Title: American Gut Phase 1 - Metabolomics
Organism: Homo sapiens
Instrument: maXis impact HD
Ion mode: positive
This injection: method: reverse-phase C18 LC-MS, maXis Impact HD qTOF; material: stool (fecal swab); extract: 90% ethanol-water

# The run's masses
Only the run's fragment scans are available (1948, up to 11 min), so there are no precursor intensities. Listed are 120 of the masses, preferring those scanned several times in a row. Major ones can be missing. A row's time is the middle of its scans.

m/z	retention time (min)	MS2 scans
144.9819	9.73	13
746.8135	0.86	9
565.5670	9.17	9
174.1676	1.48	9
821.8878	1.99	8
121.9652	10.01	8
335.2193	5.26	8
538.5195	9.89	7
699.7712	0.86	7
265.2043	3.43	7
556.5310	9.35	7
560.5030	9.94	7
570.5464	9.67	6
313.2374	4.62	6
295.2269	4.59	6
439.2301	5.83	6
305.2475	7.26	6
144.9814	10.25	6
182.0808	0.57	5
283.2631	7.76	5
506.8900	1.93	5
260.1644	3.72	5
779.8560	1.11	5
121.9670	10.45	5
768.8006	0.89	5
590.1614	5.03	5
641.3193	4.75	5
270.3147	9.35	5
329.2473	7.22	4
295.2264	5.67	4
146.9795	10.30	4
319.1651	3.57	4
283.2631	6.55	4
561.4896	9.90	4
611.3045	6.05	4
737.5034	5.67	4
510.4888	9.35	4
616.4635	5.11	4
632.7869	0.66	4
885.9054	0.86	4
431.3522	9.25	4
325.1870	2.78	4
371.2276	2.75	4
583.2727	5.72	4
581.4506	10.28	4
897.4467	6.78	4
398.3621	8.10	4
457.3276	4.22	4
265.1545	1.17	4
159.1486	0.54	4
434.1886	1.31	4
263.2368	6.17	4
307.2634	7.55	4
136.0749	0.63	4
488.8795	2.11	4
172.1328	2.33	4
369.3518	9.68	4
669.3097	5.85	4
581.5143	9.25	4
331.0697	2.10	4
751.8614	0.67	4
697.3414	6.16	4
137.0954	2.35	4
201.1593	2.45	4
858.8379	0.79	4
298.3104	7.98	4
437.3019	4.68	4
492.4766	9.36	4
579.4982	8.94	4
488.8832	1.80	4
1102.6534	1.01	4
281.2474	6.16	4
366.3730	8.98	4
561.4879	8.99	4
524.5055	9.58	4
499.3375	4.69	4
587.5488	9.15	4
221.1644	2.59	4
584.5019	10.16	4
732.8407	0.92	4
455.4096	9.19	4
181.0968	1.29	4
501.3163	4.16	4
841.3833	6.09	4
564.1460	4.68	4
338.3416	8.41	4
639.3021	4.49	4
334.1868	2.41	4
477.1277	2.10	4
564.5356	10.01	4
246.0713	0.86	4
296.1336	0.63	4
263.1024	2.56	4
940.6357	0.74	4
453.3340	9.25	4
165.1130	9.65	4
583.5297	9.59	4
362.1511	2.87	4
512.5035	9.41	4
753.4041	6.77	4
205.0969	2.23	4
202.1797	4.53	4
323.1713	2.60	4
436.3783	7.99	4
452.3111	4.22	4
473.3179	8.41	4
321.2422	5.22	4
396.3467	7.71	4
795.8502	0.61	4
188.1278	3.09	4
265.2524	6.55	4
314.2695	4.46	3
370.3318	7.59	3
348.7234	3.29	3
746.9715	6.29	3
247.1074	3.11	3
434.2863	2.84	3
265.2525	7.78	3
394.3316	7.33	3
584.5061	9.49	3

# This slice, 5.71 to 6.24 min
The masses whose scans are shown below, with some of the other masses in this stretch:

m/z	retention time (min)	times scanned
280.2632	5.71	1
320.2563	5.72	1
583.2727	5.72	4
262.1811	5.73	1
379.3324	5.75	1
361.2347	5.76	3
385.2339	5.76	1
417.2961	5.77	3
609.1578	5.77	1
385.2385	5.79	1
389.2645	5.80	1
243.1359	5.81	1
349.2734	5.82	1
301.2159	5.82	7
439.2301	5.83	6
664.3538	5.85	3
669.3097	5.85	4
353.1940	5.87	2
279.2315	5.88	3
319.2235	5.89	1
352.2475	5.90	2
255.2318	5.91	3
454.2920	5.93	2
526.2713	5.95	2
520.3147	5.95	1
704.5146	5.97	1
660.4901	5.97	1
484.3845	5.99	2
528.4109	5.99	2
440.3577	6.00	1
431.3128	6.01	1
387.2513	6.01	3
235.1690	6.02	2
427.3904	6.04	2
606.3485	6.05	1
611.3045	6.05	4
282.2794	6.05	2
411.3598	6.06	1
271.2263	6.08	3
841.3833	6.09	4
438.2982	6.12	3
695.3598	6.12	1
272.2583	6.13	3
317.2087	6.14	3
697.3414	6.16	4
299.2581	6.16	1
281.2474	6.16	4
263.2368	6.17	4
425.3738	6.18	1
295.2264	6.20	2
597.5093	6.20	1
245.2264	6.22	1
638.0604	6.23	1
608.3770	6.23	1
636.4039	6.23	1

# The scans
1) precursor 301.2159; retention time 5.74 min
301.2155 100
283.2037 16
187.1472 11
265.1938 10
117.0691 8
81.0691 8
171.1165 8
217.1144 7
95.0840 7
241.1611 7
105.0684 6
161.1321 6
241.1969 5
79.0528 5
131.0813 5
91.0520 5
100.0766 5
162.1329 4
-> The ion is C20H29O2+.

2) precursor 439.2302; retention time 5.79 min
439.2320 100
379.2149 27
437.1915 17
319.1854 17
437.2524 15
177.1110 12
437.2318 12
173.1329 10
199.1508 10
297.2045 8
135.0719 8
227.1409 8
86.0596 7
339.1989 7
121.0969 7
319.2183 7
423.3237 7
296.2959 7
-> Fragments with one fitting formula: 86.0596 C4H8NO+.

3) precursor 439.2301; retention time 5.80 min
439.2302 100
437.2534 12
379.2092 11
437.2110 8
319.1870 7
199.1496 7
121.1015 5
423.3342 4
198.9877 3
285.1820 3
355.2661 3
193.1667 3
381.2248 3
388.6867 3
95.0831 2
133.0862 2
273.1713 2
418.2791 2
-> Precursor loses C2H4O2 to 379.2092. Fragments with one fitting formula: 133.0862 C6H13O3+, 121.1015 C9H13+. Commonly read as 133.0862 (polyethylene glycol unit), though other structures fit.

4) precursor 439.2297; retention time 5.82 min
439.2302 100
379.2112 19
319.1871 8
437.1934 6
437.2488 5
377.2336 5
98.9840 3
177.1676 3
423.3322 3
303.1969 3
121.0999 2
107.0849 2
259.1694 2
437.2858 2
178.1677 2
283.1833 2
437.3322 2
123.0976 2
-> Best ion formula, uncertain: C21H36NaO8+.
Assigned peaks: 439.2302 = precursor | 379.2112 = C21H31O6+ | 121.0999 = C9H13+ | 107.0849 = C8H11+

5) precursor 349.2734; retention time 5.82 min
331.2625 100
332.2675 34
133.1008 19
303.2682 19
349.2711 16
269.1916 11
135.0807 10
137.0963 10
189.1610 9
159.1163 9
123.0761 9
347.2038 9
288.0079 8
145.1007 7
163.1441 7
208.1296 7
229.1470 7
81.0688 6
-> The ion is C22H37O3+.
Assigned peaks: 349.2711 = precursor | 331.2625 = C22H35O2+ (loss of H2O) | 303.2682 = C21H35O+ (loss of CH2O2) | 159.1163 = C12H15+ | 145.1007 = C11H13+ | 137.0963 = C9H13O+ | 135.0807 = C9H11O+ | 133.1008 = C10H13+ | 81.0688 = C6H9+

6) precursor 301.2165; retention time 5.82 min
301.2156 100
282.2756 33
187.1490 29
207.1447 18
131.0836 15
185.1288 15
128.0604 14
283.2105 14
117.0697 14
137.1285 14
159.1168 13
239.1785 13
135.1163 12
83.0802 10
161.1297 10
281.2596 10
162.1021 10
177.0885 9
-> Best ion formula, uncertain: C20H29O2+.

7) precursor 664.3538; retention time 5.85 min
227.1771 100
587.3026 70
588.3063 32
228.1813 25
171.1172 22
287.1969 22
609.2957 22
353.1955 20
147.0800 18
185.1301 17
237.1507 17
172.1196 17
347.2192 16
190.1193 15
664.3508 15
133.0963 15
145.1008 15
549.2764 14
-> Best ion formula, uncertain: C31H54NO14+. Another ion of the same compound would help confirm this.
Assigned peaks: 664.3508 = precursor | 609.2957 = C27H47NO14+• | 587.3026 = C29H47O12+ (loss of C2H7NO2) | 549.2764 = C25H43NO12+• | 353.1955 = C19H29O6+ | 347.2192 = C21H31O4+ | 237.1507 = C17H19N+• | 227.1771 = C17H23+ | 171.1172 = C13H15+ | 147.0800 = C10H11O+ | 145.1008 = C11H13+

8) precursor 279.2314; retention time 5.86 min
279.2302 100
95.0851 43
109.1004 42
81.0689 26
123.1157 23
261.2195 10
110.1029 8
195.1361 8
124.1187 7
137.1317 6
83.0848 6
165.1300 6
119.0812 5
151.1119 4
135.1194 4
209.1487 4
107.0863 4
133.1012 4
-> The ion is C18H31O2+. Class: Fatty Acyls.
Assigned peaks: 279.2302 = precursor | 261.2195 = C18H29O+ (loss of H2O) | 195.1361 = C12H19O2+ (loss of C6H12) | 151.1119 = C10H15O+ | 137.1317 = C10H17+ | 133.1012 = C10H13+ | 123.1157 = C9H15+ | 109.1004 = C8H13+ | 95.0851 = C7H11+ | 83.0848 = C6H11+ | 81.0689 = C6H9+

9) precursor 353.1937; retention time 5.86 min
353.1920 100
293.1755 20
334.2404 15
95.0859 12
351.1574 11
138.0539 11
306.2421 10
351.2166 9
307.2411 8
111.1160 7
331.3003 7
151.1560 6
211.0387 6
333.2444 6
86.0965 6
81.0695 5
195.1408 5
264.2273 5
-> Fragments with one fitting formula: 111.1160 C8H15+, 95.0859 C7H11+, 86.0965 C5H12N+, 81.0695 C6H9+. Commonly read as 86.0965 (leucine or isoleucine immonium), though other structures fit.

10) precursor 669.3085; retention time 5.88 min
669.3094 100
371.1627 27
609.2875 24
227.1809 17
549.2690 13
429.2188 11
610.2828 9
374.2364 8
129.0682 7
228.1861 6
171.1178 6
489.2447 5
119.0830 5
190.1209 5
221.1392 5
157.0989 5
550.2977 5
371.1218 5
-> Best ion formula, uncertain: C31H50NaO14+. This scan alone may not settle the call.

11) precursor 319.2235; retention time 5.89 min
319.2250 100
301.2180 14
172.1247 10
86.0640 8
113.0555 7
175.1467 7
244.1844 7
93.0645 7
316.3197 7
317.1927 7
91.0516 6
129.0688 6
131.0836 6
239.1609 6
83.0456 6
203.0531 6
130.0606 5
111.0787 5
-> Best ion formula, uncertain: C18H32NaO3+. This scan alone may not settle the call.

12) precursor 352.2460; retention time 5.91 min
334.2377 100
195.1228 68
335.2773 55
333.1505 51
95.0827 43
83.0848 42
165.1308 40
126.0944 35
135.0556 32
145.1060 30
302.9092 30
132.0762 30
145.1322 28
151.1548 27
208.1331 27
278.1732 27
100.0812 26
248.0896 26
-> Fragments with one fitting formula: 83.0848 C6H11+.

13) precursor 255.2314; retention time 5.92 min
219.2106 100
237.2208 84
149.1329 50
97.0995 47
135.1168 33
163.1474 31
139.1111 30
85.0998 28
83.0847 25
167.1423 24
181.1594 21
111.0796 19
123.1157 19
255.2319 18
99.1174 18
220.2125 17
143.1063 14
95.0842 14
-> The ion is C16H31O2+.
Assigned peaks: 255.2319 = precursor | 237.2208 = C16H29O+ (loss of H2O) | 219.2106 = C16H27+ (loss of 2 H2O) | 167.1423 = C11H19O+ (loss of C5H12O) | 143.1063 = C8H15O2+ | 139.1111 = C9H15O+ | 135.1168 = C10H15+ | 123.1157 = C9H15+ | 111.0796 = C7H11O+ | 95.0842 = C7H11+ | 83.0847 = C6H11+

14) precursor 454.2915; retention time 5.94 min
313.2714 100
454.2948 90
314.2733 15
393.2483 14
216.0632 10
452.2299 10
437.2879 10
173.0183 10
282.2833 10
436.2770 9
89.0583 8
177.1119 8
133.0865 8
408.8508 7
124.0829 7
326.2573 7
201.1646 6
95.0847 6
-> Fragments are those of a lysophosphatidylethanolamine. Mass fits LPE 16:0, C21H44NO7P, as [M+H]+.
Assigned peaks: 454.2948 = precursor | 313.2714 = C19H37O3+ | 216.0632 = C5H15NO6P+ | 177.1119 = C8H17O4+ | 95.0847 = C7H11+

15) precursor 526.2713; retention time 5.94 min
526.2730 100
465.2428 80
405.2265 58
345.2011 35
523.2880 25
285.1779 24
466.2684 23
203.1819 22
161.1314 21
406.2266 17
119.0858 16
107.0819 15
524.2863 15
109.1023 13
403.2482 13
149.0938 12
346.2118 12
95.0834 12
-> Fragments with one fitting formula: 161.1314 C12H17+, 119.0858 C9H11+.

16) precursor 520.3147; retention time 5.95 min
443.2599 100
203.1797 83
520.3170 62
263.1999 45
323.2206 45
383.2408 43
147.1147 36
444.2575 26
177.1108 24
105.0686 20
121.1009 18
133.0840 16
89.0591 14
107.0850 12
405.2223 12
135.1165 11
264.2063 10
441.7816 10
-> Fragments with one fitting formula: 135.1165 C10H15+, 121.1009 C9H13+, 107.0850 C8H11+, 105.0686 C8H9+, 89.0591 C4H9O2+.

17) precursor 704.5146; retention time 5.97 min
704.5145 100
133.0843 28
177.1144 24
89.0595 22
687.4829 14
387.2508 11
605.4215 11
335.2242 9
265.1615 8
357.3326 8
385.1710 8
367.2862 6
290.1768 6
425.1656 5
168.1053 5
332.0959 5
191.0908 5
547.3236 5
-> Best ion formula, uncertain: C34H74NO13+.
Assigned peaks: 704.5145 = precursor | 687.4829 = C34H71O13+ (loss of NH3) | 605.4215 = C32H61O10+ | 387.2508 = C24H35O4+ | 367.2862 = C25H37NO+• | 335.2242 = C23H29NO+• | 191.0908 = C8H15O5+ | 177.1144 = C11H15NO+• | 89.0595 = C4H9O2+

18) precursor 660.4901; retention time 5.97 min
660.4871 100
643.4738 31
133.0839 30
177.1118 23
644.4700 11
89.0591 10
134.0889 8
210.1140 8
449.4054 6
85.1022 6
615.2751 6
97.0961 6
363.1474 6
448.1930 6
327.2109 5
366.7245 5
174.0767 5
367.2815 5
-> Best ion formula, uncertain: C32H70NO12+. This scan alone may not settle the call.

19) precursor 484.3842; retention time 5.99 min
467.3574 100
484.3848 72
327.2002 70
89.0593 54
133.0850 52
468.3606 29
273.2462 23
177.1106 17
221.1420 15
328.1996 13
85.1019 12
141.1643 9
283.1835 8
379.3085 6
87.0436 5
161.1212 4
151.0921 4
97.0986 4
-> [M+NH4]+ of C24H50O8; a weak lead is CCCCCCCCCCOCCOCCOCCOCCOCCOCCOCCO or something close to it. Class: Organooxygen compounds.
Assigned peaks: 484.3848 = precursor | 467.3574 = C24H51O8+ (loss of NH3) | 327.2002 = C14H31O8+ | 177.1106 = C8H17O4+ | 133.0850 = C6H13O3+ | 89.0593 = C4H9O2+ | 87.0436 = C4H7O2+

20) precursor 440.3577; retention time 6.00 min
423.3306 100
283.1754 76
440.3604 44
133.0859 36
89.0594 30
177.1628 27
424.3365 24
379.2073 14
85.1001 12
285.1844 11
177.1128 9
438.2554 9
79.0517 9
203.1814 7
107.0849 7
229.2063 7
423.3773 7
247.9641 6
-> [M+NH4]+ of C22H46O7; a weak lead is CCCCCCCCCCOCCOCCOCCOCCOCCOCCO or something close to it.
Assigned peaks: 440.3604 = precursor | 423.3306 = C22H47O7+ (loss of NH3) | 283.1754 = C12H27O7+ | 177.1628 = C13H21+ | 133.0859 = C6H13O3+ | 107.0849 = C8H11+ | 89.0594 = C4H9O2+ | 85.1001 = C6H13+

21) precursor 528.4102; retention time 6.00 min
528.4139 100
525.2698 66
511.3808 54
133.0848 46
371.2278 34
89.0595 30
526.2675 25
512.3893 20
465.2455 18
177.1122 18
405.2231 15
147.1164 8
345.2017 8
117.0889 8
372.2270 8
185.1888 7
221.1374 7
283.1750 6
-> Precursor loses NH3 to 511.3808. Fragments with one fitting formula: 147.1164 C11H15+, 89.0595 C4H9O2+. Commonly read as 89.0595 (polyethylene glycol unit), though other structures fit.

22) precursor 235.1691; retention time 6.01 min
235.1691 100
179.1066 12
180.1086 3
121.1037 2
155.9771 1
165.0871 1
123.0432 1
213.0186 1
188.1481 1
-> Likely formula C15H22O2 ([M+H]+, ion C15H23O2+). This scan alone may not settle the call.
Assigned peaks: 235.1691 = precursor | 179.1066 = C11H15O2+ (loss of C4H8) | 123.0432 = C7H7O2+

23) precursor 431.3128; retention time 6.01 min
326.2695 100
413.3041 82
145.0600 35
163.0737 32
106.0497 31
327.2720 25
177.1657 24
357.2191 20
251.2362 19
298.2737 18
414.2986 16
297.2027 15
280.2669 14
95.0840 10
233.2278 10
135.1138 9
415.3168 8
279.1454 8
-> The ion is C27H43O4+. This scan alone may not settle the call. Some main peaks are unassigned, so the spectrum may be mixed.

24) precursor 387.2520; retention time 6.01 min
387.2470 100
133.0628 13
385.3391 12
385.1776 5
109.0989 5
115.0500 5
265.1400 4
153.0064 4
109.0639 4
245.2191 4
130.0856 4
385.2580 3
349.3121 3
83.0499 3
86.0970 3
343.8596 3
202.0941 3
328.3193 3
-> Fragments with one fitting formula: 86.0970 C5H12N+. Commonly read as 86.0970 (leucine or isoleucine immonium), though other structures fit.

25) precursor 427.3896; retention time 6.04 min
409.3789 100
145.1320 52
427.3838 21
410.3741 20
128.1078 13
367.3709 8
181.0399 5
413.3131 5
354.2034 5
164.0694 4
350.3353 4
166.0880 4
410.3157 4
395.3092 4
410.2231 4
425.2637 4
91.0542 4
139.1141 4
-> Likely formula C25H50N2O3 ([M+H]+, ion C25H51N2O3+). Class: Fatty Acyls.
Structure candidates for C25H50N2O3 [M+H]+, most likely first: CCCCCCCCCCCCCCCC(O)CC(=O)NCCCCCNC(C)=O (in silico) (0.11) | not listed (0.89)
Assigned peaks: 427.3838 = precursor | 409.3789 = C25H49N2O2+ (loss of H2O) | 145.1320 = C7H17N2O+

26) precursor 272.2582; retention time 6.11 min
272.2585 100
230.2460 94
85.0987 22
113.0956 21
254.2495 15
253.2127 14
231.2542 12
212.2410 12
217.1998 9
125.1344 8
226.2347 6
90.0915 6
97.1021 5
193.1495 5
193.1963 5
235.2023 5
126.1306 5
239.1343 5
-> The ion is C16H34NO2+.
Assigned peaks: 272.2585 = precursor | 230.2460 = C14H32NO+ (loss of C2H2O) | 113.0956 = C7H13O+ | 90.0915 = C4H12NO+

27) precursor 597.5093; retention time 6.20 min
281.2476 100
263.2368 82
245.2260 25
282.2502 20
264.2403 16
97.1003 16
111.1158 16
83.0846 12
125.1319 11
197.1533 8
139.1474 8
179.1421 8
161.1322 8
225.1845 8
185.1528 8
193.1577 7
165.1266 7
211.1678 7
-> The ion is C36H69O6+. Class: Fatty Acyls.
Assigned peaks: 281.2476 = C18H33O2+ | 263.2368 = C18H31O+ | 245.2260 = C18H29+ | 225.1845 = C14H25O2+ | 211.1678 = C13H23O2+ | 197.1533 = C12H21O2+ | 193.1577 = C13H21O+ | 185.1528 = C11H21O2+ | 179.1421 = C12H19O+ | 165.1266 = C11H17O+ | 161.1322 = C12H17+ | 139.1474 = C10H19+ | 125.1319 = C9H17+ | 111.1158 = C8H15+ | 97.1003 = C7H13+ | 83.0846 = C6H11+

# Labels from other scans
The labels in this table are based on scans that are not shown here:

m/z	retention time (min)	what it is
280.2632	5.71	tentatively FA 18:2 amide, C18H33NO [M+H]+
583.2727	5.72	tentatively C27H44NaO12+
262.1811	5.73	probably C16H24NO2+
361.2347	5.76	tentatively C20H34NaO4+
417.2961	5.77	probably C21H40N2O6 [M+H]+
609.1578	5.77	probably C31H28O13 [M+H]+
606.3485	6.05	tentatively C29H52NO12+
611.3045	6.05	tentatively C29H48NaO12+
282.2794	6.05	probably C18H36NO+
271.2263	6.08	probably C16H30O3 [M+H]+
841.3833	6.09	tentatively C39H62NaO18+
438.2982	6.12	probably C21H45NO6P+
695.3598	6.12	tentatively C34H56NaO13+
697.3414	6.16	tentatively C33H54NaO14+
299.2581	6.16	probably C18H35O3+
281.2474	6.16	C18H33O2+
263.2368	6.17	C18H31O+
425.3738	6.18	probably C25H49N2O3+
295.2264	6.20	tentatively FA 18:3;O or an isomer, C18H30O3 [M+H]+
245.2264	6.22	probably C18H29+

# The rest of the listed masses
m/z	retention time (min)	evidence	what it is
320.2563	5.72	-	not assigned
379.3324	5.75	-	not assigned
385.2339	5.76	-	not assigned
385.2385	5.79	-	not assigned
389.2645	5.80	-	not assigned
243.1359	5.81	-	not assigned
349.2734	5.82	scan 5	C22H37O3+
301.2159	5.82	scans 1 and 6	probably C20H29O2+
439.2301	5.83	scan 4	tentatively C21H36NaO8+
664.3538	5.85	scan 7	tentatively C31H54NO14+
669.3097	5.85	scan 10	tentatively C31H50NaO14+
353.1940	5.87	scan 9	not assigned
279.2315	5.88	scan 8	C18H31O2+
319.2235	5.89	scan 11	tentatively C18H32NaO3+
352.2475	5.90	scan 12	not assigned
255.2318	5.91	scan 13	C16H31O2+
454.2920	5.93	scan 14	LPE 16:0, C21H44NO7P [M+H]+
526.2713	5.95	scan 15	not assigned
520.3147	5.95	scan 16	not assigned
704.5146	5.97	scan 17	tentatively C34H74NO13+
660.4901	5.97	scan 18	tentatively C32H70NO12+
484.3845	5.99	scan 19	tentatively CCCCCCCCCCOCCOCCOCCOCCOCCOCCOCCO or an isomer, C24H50O8 [M+NH4]+, usually a lab contaminant
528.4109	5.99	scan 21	not assigned
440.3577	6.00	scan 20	tentatively CCCCCCCCCCOCCOCCOCCOCCOCCOCCO or an isomer, C22H46O7 [M+NH4]+, usually a lab contaminant
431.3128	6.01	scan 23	probably C27H43O4+ (the spectrum may be mixed)
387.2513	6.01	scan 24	not assigned
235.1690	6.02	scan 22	probably C15H22O2 [M+H]+
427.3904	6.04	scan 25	probably C25H50N2O3 [M+H]+
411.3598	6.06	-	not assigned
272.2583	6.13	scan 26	C16H34NO2+
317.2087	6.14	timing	probably [M+Na]+ of the molecule that gives 295.2264 (tentatively FA 18:3;O or an isomer)
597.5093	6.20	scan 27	C36H69O6+
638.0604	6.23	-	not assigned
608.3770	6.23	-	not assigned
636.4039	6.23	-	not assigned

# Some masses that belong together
- At 6.20 min, 2 masses probably come from one molecule, tentatively FA 18:3;O or an isomer (C18H30O3): 295.2264 [M+H]+ and 317.2087 [M+Na]+.